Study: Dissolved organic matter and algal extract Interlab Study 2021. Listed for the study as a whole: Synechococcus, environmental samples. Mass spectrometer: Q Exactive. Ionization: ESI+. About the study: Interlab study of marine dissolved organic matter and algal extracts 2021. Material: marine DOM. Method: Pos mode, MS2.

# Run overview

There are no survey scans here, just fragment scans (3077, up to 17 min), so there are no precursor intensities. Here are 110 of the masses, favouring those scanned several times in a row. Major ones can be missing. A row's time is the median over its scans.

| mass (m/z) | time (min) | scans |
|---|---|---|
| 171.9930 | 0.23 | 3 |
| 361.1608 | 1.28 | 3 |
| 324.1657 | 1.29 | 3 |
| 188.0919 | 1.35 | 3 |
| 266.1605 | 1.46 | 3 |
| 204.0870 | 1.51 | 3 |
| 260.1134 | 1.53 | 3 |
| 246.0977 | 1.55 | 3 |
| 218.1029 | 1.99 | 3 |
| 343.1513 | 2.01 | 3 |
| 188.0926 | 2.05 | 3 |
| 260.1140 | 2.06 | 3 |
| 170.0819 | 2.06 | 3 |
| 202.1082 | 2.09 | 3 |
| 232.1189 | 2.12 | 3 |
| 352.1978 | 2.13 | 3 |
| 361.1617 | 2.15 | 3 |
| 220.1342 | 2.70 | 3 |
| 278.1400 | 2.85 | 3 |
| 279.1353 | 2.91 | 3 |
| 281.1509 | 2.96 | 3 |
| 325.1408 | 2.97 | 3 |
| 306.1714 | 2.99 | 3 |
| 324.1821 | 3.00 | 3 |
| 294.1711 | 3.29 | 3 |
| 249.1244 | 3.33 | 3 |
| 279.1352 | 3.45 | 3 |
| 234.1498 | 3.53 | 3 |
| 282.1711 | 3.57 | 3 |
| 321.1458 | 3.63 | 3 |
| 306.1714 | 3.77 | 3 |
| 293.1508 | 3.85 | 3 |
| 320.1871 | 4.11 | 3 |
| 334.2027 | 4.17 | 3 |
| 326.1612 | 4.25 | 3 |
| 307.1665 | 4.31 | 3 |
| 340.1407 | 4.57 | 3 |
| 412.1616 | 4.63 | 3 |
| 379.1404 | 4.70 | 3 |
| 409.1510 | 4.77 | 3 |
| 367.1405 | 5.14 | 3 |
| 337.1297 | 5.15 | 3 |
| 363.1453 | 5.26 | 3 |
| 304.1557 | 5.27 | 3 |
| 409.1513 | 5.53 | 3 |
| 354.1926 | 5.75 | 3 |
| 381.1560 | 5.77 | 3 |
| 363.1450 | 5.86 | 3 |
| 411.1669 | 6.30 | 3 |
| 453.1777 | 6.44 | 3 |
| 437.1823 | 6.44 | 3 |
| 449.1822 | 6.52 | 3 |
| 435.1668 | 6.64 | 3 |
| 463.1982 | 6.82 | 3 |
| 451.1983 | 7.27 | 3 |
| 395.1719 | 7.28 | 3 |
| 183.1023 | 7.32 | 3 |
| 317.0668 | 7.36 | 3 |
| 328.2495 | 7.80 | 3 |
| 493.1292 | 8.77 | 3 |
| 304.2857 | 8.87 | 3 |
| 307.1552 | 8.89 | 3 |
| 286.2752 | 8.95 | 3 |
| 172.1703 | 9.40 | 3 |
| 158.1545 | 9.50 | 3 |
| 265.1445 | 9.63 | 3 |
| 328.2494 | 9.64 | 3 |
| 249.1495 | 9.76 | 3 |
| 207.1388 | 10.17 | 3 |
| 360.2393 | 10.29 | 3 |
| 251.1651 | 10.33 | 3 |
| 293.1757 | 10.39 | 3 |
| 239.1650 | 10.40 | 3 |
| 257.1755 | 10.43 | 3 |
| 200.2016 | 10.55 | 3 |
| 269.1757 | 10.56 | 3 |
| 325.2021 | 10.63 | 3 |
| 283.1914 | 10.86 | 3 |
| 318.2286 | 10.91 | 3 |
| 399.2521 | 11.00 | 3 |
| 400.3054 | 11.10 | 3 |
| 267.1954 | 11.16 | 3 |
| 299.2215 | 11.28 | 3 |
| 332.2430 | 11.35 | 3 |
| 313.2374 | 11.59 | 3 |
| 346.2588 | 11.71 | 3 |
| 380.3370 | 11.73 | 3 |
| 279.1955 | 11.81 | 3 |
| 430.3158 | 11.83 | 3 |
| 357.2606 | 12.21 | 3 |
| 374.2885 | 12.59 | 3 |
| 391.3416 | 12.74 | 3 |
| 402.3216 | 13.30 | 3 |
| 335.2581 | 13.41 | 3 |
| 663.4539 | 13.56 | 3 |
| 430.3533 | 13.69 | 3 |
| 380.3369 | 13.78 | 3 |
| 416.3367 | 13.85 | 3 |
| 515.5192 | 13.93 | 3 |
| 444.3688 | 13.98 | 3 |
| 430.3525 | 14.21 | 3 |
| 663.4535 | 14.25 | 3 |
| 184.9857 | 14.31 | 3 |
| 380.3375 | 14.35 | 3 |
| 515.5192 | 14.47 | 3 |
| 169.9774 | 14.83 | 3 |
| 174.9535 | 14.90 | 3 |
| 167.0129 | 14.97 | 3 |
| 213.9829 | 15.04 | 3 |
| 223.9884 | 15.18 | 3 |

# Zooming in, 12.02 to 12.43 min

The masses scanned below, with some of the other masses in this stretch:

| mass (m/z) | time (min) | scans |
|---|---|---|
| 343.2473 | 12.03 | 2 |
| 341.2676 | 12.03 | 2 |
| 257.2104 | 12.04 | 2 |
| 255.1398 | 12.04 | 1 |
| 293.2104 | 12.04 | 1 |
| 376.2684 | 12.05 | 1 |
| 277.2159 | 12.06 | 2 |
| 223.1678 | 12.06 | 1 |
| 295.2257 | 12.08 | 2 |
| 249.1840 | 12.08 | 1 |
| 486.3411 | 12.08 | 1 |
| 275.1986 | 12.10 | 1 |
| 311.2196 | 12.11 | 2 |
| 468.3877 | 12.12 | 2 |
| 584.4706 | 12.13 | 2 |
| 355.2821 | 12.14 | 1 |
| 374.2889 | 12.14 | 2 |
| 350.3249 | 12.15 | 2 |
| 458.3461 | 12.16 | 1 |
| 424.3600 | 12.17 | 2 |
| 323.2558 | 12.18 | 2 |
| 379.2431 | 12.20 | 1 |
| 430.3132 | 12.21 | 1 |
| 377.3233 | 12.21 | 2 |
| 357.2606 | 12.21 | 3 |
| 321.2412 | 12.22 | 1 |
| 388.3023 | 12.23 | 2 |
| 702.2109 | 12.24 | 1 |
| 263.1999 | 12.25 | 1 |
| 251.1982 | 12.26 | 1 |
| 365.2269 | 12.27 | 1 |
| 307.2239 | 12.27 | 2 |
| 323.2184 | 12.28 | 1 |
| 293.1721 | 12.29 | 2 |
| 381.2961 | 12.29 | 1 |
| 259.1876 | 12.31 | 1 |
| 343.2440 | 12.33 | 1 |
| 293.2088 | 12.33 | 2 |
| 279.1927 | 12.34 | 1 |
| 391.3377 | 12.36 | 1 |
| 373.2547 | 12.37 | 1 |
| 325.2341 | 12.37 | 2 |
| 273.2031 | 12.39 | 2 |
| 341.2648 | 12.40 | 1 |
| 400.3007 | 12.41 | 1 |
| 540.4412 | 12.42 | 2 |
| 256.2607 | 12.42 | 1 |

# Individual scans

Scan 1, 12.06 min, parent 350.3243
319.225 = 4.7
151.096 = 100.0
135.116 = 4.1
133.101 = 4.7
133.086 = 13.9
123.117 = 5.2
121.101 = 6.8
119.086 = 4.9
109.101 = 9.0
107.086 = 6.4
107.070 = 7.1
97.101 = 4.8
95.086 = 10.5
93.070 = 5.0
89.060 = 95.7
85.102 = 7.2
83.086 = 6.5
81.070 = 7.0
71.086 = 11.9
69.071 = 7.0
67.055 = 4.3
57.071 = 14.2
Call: Small ions: 109.101 C8H13+, 107.086 C8H11+, 107.070 C4H11O3+, 95.086 C7H11+, 93.070 C7H9+, 89.060 C4H9O2+, 85.102 C6H13+, 83.086 C6H11+, 81.070 C6H9+, 71.086 C5H11+, 69.071 C5H9+, 57.071 C4H9+. Commonly read as 89.060 (polyethylene glycol unit), though other structures fit.

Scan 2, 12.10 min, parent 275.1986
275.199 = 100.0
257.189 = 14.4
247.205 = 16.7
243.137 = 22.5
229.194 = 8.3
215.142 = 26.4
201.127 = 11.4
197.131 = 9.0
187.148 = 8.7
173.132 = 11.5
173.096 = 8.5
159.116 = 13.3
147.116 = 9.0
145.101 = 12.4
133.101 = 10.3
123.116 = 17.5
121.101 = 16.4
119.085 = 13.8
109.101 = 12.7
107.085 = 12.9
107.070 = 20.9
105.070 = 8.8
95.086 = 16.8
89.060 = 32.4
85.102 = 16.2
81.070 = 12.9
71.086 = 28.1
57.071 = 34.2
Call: C16H28NaO2+; most likely C16H28O2 as [M+Na]+. No structure assigned. Estimated probability 0.82.
Annotated peaks:
  m/z 57.071 C4H9+
  m/z 71.086 C5H11+
  m/z 81.070 C6H9+
  m/z 85.102 C6H13+
  m/z 95.086 C7H11+
  m/z 105.070 C8H9+
  m/z 107.085 C8H11+
  m/z 173.096 C10H14NaO+
  m/z 201.127 C12H18NaO+
  m/z 215.142 C13H20NaO+
  m/z 247.205 C15H28NaO+
  m/z 257.189 C16H26NaO+
  m/z 275.199 precursor

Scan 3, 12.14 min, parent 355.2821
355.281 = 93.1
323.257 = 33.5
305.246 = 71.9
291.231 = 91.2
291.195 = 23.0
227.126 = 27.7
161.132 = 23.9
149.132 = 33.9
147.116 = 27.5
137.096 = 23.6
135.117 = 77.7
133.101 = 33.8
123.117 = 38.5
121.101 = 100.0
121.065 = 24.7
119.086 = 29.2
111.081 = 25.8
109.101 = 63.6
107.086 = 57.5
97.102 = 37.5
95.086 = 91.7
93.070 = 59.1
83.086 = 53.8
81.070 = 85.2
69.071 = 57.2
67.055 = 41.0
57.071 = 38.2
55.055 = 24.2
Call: Neutral losses: CH4O to 323.257. Small ions: 109.101 C8H13+, 107.086 C8H11+, 97.102 C7H13+, 95.086 C7H11+, 93.070 C7H9+, 83.086 C6H11+, 81.070 C6H9+, 69.071 C5H9+, 67.055 C5H7+, 57.071 C4H9+, 55.055 C4H7+.

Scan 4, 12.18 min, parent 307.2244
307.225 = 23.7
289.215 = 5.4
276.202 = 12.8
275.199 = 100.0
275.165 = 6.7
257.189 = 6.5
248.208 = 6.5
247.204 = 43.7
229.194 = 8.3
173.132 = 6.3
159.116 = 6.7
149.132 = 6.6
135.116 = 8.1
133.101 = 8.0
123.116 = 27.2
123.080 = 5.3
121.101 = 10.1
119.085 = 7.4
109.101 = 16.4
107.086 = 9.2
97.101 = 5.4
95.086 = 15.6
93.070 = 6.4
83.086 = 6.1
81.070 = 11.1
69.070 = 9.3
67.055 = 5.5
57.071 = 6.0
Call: Neutral losses: CH4O to 275.199, C2H4O2 to 247.204. Small ions: 97.101 C7H13+, 95.086 C7H11+, 93.070 C7H9+, 83.086 C6H11+, 81.070 C6H9+, 69.070 C5H9+, 67.055 C5H7+, 57.071 C4H9+. Candidate ion formulas, none certain: C14H31N2O5+ 0.19.

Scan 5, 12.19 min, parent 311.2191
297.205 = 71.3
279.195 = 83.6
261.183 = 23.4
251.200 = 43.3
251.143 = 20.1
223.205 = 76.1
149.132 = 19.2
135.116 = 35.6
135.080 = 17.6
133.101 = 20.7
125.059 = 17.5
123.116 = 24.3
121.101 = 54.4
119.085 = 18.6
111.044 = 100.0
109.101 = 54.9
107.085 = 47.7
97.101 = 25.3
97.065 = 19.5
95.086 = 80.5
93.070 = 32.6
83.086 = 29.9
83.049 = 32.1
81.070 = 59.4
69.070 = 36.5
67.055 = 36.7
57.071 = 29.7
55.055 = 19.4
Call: Neutral losses: CH4O to 279.195, C2H4O2 to 251.200. Small ions: 97.101 C7H13+, 95.086 C7H11+, 93.070 C7H9+, 83.086 C6H11+, 81.070 C6H9+, 69.070 C5H9+, 67.055 C5H7+, 57.071 C4H9+, 55.055 C4H7+.

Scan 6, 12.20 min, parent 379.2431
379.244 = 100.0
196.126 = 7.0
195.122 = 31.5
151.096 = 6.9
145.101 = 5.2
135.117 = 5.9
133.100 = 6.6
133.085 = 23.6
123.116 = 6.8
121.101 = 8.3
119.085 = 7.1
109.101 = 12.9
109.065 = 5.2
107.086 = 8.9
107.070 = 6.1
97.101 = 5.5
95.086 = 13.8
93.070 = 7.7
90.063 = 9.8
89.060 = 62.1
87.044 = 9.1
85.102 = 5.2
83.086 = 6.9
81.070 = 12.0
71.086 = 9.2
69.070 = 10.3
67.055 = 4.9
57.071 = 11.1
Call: Small ions: 107.086 C8H11+, 97.101 C7H13+, 95.086 C7H11+, 93.070 C7H9+, 89.060 C4H9O2+, 87.044 C4H7O2+, 85.102 C6H13+, 83.086 C6H11+, 81.070 C6H9+, 71.086 C5H11+, 69.070 C5H9+, 67.055 C5H7+, 57.071 C4H9+. Commonly read as 89.060 (polyethylene glycol unit), though other structures fit.

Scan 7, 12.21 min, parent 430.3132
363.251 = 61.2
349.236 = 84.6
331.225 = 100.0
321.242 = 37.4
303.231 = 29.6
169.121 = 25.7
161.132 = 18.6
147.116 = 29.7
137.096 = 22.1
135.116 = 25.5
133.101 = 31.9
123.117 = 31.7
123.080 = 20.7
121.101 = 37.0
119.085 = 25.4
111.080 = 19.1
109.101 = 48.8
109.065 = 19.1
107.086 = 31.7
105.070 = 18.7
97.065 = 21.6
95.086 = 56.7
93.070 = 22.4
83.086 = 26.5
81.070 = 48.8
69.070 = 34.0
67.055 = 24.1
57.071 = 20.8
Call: Small ions: 95.086 C7H11+, 93.070 C7H9+, 83.086 C6H11+, 81.070 C6H9+, 69.070 C5H9+, 67.055 C5H7+, 57.071 C4H9+.

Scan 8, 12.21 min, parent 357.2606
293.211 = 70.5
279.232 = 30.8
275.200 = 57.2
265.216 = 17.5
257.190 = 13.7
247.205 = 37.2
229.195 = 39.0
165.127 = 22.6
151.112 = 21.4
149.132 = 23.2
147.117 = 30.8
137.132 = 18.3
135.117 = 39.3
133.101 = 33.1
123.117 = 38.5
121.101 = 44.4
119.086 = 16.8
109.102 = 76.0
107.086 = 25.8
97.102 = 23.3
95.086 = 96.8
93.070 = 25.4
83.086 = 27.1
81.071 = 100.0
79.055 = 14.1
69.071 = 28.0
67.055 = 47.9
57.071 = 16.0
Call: Small ions: 123.117 C9H15+, 119.086 C9H11+, 109.102 C8H13+, 107.086 C8H11+, 97.102 C7H13+, 95.086 C7H11+, 93.070 C7H9+, 83.086 C6H11+, 81.071 C6H9+, 79.055 C6H7+, 69.071 C5H9+, 67.055 C5H7+, 57.071 C4H9+. Candidate ion formulas, none certain: C27H33+ 0.09.

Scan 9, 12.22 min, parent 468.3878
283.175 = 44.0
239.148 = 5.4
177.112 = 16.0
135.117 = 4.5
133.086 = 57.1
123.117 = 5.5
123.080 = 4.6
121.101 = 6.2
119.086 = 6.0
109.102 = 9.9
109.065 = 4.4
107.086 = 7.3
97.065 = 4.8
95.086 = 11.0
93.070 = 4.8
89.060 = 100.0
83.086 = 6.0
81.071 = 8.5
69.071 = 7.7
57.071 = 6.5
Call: C24H54NO7+; most likely C24H50O7 as [M+NH4]+. No structure assigned.

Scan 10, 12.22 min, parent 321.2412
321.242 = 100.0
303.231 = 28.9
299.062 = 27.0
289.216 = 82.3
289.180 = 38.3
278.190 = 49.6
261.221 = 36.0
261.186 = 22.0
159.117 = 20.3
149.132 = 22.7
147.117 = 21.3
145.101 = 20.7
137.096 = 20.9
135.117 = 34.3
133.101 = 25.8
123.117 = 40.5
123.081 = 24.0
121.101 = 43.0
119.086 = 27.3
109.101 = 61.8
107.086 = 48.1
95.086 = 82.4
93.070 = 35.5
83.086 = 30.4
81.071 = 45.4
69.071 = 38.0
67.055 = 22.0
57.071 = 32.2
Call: Best ion formula, uncertain: C18H34NaO3+. This spectrum alone may not be enough to confirm it. Estimated probability 0.70.
Annotated peaks:
  m/z 57.071 C4H9+
  m/z 67.055 C5H7+
  m/z 69.071 C5H9+
  m/z 81.071 C6H9+
  m/z 83.086 C6H11+
  m/z 93.070 C7H9+
  m/z 95.086 C7H11+
  m/z 107.086 C8H11+
  m/z 109.101 C8H13+
  m/z 119.086 C9H11+
  m/z 123.117 C9H15+
  m/z 261.221 C16H30NaO+
  m/z 289.216 C17H30NaO2+
  m/z 303.231 C18H32NaO2+
  m/z 321.242 precursor
Candidates for C18H34O3 [M+Na]+, with the chance of each:
  FA 18:1+1O, CCCCCCCCC1OC1CCCCCCCC(=O)O: 27%
  not listed: 73%

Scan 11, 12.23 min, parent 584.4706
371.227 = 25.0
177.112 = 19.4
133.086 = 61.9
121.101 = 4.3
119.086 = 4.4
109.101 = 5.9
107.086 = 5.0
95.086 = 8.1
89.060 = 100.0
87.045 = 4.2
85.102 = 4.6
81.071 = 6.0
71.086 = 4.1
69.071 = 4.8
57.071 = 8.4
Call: Small ions: 109.101 C8H13+, 107.086 C8H11+, 95.086 C7H11+, 89.060 C4H9O2+, 81.071 C6H9+, 57.071 C4H9+. Commonly read as 89.060 (polyethylene glycol unit), though other structures fit.

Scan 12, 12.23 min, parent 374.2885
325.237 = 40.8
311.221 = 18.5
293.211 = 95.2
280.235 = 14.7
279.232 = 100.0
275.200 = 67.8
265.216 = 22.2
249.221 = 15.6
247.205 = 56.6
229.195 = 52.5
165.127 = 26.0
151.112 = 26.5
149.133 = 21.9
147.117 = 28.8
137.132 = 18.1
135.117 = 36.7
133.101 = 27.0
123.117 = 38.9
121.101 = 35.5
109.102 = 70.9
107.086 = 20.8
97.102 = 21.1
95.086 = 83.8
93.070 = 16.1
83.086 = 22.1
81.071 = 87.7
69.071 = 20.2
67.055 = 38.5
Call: Small ions: 123.117 C9H15+, 109.102 C8H13+, 107.086 C8H11+, 97.102 C7H13+, 95.086 C7H11+, 93.070 C7H9+, 83.086 C6H11+, 81.071 C6H9+, 69.071 C5H9+, 67.055 C5H7+.

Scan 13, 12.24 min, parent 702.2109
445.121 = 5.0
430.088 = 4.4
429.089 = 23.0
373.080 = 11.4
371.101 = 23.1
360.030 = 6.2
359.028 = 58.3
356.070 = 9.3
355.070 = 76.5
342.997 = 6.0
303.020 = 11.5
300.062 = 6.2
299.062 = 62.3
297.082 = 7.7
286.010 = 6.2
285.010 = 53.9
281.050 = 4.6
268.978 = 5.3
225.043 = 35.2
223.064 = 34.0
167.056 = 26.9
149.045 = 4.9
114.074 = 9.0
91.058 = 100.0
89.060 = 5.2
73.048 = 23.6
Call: Reads as siloxane background ion. Estimated probability 0.95.

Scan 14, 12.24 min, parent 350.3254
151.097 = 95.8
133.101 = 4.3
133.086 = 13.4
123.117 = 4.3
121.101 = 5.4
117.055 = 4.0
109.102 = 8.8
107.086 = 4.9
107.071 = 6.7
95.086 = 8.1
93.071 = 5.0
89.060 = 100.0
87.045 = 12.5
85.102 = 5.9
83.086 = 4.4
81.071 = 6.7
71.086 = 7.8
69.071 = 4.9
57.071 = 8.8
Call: [M+NH4]+ of C19H40O4; a weak lead is 2-[2-(2-tridecoxyethoxy)ethoxy]ethanol, CCCCCCCCCCCCCOCCOCCOCCO or something close to it. Estimated probability 0.52. Class: Organooxygen compounds.
Annotated peaks:
  m/z 57.071 C4H9+
  m/z 69.071 C5H9+
  m/z 71.086 C5H11+
  m/z 81.071 C6H9+
  m/z 83.086 C6H11+
  m/z 85.102 C6H13+
  m/z 87.045 C4H7O2+
  m/z 93.071 C7H9+
  m/z 95.086 C7H11+
  m/z 107.071 C4H11O3+
  m/z 107.086 C8H11+
  m/z 109.102 C8H13+
  m/z 117.055 C5H9O3+
  m/z 123.117 C9H15+
Candidates for C19H40O4 [M+NH4]+, with the chance of each:
  2-[2-(2-tridecoxyethoxy)ethoxy]ethanol, CCCCCCCCCCCCCOCCOCCOCCO: 33%
  not listed: 67%

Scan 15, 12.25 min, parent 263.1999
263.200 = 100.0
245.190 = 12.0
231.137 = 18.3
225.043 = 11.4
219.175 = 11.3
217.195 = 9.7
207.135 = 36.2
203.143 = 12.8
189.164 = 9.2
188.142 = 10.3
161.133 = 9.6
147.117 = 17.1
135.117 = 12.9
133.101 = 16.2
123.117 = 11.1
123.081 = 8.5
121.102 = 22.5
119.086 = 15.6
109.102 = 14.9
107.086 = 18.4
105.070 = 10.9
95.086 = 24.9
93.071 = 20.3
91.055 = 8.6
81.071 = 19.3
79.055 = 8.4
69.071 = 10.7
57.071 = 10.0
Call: Best ion formula, uncertain: C13H23N6+. This spectrum alone may not be enough to confirm it. Estimated probability 0.51.
Annotated peaks:
  m/z 57.071 C4H9+
  m/z 69.071 C5H9+
  m/z 79.055 C6H7+
  m/z 81.071 C6H9+
  m/z 91.055 C7H7+
  m/z 93.071 C7H9+
  m/z 95.086 C7H11+
  m/z 105.070 C8H9+
  m/z 107.086 C8H11+
  m/z 109.102 C8H13+
  m/z 119.086 C9H11+
  m/z 123.117 C9H15+
  m/z 203.143 C12H17N3+•
  m/z 263.200 precursor

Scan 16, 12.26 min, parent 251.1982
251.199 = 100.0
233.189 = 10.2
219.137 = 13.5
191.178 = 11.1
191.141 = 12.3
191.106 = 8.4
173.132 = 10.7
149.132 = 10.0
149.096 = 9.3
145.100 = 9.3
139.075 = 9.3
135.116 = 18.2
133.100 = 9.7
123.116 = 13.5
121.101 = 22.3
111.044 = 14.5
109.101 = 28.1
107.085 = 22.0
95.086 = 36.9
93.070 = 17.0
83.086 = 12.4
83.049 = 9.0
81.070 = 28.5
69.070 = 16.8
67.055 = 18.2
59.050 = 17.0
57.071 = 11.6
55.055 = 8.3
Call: Neutral losses: H2O to 233.189, C2H4O2 to 191.178. Small ions: 83.086 C6H11+, 69.070 C5H9+, 59.050 C3H7O+, 57.071 C4H9+, 55.055 C4H7+.

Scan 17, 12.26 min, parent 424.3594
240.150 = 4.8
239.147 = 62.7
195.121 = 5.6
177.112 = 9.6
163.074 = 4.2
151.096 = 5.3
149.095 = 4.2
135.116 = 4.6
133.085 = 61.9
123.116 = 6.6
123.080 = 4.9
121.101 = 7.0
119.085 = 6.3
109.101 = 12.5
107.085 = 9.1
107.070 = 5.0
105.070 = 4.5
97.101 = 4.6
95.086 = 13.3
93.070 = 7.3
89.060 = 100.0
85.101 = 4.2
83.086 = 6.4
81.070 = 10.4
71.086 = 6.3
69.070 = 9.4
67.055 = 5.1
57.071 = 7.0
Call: Small ions: 95.086 C7H11+, 93.070 C7H9+, 89.060 C4H9O2+, 83.086 C6H11+, 81.070 C6H9+, 71.086 C5H11+, 69.070 C5H9+, 67.055 C5H7+, 57.071 C4H9+. Commonly read as 89.060 (polyethylene glycol unit), though other structures fit.

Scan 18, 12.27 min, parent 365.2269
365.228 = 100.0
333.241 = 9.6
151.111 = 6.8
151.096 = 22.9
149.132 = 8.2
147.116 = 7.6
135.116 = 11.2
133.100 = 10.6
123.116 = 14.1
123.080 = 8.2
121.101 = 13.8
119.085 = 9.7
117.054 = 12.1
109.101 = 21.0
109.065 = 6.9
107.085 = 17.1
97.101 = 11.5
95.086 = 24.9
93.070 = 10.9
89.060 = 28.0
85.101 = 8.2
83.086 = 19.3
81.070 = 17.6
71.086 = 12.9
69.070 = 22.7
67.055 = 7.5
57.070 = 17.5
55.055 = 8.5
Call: Small ions: 95.086 C7H11+, 93.070 C7H9+, 89.060 C4H9O2+, 85.101 C6H13+, 83.086 C6H11+, 81.070 C6H9+, 71.086 C5H11+, 69.070 C5H9+, 67.055 C5H7+, 57.070 C4H9+, 55.055 C4H7+. Commonly read as 89.060 (polyethylene glycol unit), though other structures fit.

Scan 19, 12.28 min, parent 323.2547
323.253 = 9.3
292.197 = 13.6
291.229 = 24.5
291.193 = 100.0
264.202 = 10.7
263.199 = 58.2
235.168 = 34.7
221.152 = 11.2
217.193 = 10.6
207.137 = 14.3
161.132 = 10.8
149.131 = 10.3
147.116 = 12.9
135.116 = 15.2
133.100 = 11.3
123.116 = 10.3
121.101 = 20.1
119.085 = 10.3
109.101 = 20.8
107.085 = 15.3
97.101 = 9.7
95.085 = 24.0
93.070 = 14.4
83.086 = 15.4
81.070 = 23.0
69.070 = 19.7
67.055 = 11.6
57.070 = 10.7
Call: Neutral losses: CH4O to 291.229. Small ions: 95.085 C7H11+, 93.070 C7H9+, 83.086 C6H11+, 81.070 C6H9+, 69.070 C5H9+, 67.055 C5H7+, 57.070 C4H9+.

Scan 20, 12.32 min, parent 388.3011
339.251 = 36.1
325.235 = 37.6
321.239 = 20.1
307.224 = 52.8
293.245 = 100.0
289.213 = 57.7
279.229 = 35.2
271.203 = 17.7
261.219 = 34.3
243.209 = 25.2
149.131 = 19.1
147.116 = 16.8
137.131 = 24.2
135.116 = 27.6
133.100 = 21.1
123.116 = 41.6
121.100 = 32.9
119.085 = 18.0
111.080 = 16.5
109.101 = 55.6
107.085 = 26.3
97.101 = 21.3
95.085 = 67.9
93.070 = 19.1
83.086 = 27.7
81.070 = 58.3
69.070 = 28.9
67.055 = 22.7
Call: Small ions: 83.086 C6H11+, 81.070 C6H9+, 69.070 C5H9+, 67.055 C5H7+.

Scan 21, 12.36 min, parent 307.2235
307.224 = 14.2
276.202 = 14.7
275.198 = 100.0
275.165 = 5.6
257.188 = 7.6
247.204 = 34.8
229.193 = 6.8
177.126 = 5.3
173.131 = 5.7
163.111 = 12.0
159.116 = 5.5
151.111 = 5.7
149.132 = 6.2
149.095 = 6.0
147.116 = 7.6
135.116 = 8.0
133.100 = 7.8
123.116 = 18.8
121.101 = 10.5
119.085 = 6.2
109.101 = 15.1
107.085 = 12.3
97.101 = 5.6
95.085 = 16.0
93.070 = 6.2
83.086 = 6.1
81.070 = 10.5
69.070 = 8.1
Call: Neutral losses: CH4O to 275.198, C2H4O2 to 247.204. Small ions: 97.101 C7H13+, 93.070 C7H9+, 83.086 C6H11+, 81.070 C6H9+, 69.070 C5H9+. Candidate ion formulas, none certain: C14H31N2O5+ 0.22.

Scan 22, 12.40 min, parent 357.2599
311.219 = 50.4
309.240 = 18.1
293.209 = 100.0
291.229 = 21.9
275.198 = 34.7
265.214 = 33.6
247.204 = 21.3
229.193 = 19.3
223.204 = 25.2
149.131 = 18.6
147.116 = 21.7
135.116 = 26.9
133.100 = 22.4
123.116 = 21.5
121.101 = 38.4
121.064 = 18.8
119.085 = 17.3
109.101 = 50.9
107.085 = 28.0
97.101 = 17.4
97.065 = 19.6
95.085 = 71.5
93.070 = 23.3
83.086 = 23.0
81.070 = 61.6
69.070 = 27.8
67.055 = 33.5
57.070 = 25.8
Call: Neutral losses: C2H6O to 311.219. Small ions: 83.086 C6H11+, 81.070 C6H9+, 69.070 C5H9+, 67.055 C5H7+, 57.070 C4H9+.

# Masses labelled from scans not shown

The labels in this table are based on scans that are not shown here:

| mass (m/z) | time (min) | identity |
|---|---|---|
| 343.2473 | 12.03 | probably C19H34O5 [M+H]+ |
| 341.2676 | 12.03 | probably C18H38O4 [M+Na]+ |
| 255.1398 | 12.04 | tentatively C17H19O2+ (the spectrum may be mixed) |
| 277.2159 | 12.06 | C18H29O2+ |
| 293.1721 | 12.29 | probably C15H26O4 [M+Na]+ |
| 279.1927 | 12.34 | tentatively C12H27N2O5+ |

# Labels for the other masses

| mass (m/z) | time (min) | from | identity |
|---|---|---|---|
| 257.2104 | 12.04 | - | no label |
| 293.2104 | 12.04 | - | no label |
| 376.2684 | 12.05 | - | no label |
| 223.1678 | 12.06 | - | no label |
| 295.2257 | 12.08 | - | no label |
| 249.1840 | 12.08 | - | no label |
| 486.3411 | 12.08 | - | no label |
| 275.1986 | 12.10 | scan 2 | probably C16H28O2 [M+Na]+ |
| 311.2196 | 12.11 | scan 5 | no label |
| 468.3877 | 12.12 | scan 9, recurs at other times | probably C24H50O7 [M+NH4]+ (perhaps background, or a peak's tail) |
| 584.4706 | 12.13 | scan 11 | no label |
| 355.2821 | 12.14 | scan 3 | no label |
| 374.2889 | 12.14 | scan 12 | no label |
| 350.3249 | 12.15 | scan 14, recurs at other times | tentatively 2-[2-(2-tridecoxyethoxy)ethoxy]ethanol or an isomer, C19H40O4 [M+NH4]+, usually a lab contaminant (perhaps background, or a peak's tail) |
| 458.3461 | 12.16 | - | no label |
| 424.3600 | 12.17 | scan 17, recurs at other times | no label (perhaps background, or a peak's tail) |
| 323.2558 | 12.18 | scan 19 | no label |
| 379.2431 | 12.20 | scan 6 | no label |
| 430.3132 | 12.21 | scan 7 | no label |
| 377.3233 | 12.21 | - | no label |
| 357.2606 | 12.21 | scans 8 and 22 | no label |
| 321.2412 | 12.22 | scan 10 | tentatively C18H34NaO3+ |
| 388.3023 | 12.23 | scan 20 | no label |
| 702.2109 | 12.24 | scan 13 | probably a siloxane background ion |
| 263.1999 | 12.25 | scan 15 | tentatively C13H23N6+ |
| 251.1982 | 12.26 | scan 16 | no label |
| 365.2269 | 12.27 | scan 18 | no label |
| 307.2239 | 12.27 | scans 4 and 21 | no label |
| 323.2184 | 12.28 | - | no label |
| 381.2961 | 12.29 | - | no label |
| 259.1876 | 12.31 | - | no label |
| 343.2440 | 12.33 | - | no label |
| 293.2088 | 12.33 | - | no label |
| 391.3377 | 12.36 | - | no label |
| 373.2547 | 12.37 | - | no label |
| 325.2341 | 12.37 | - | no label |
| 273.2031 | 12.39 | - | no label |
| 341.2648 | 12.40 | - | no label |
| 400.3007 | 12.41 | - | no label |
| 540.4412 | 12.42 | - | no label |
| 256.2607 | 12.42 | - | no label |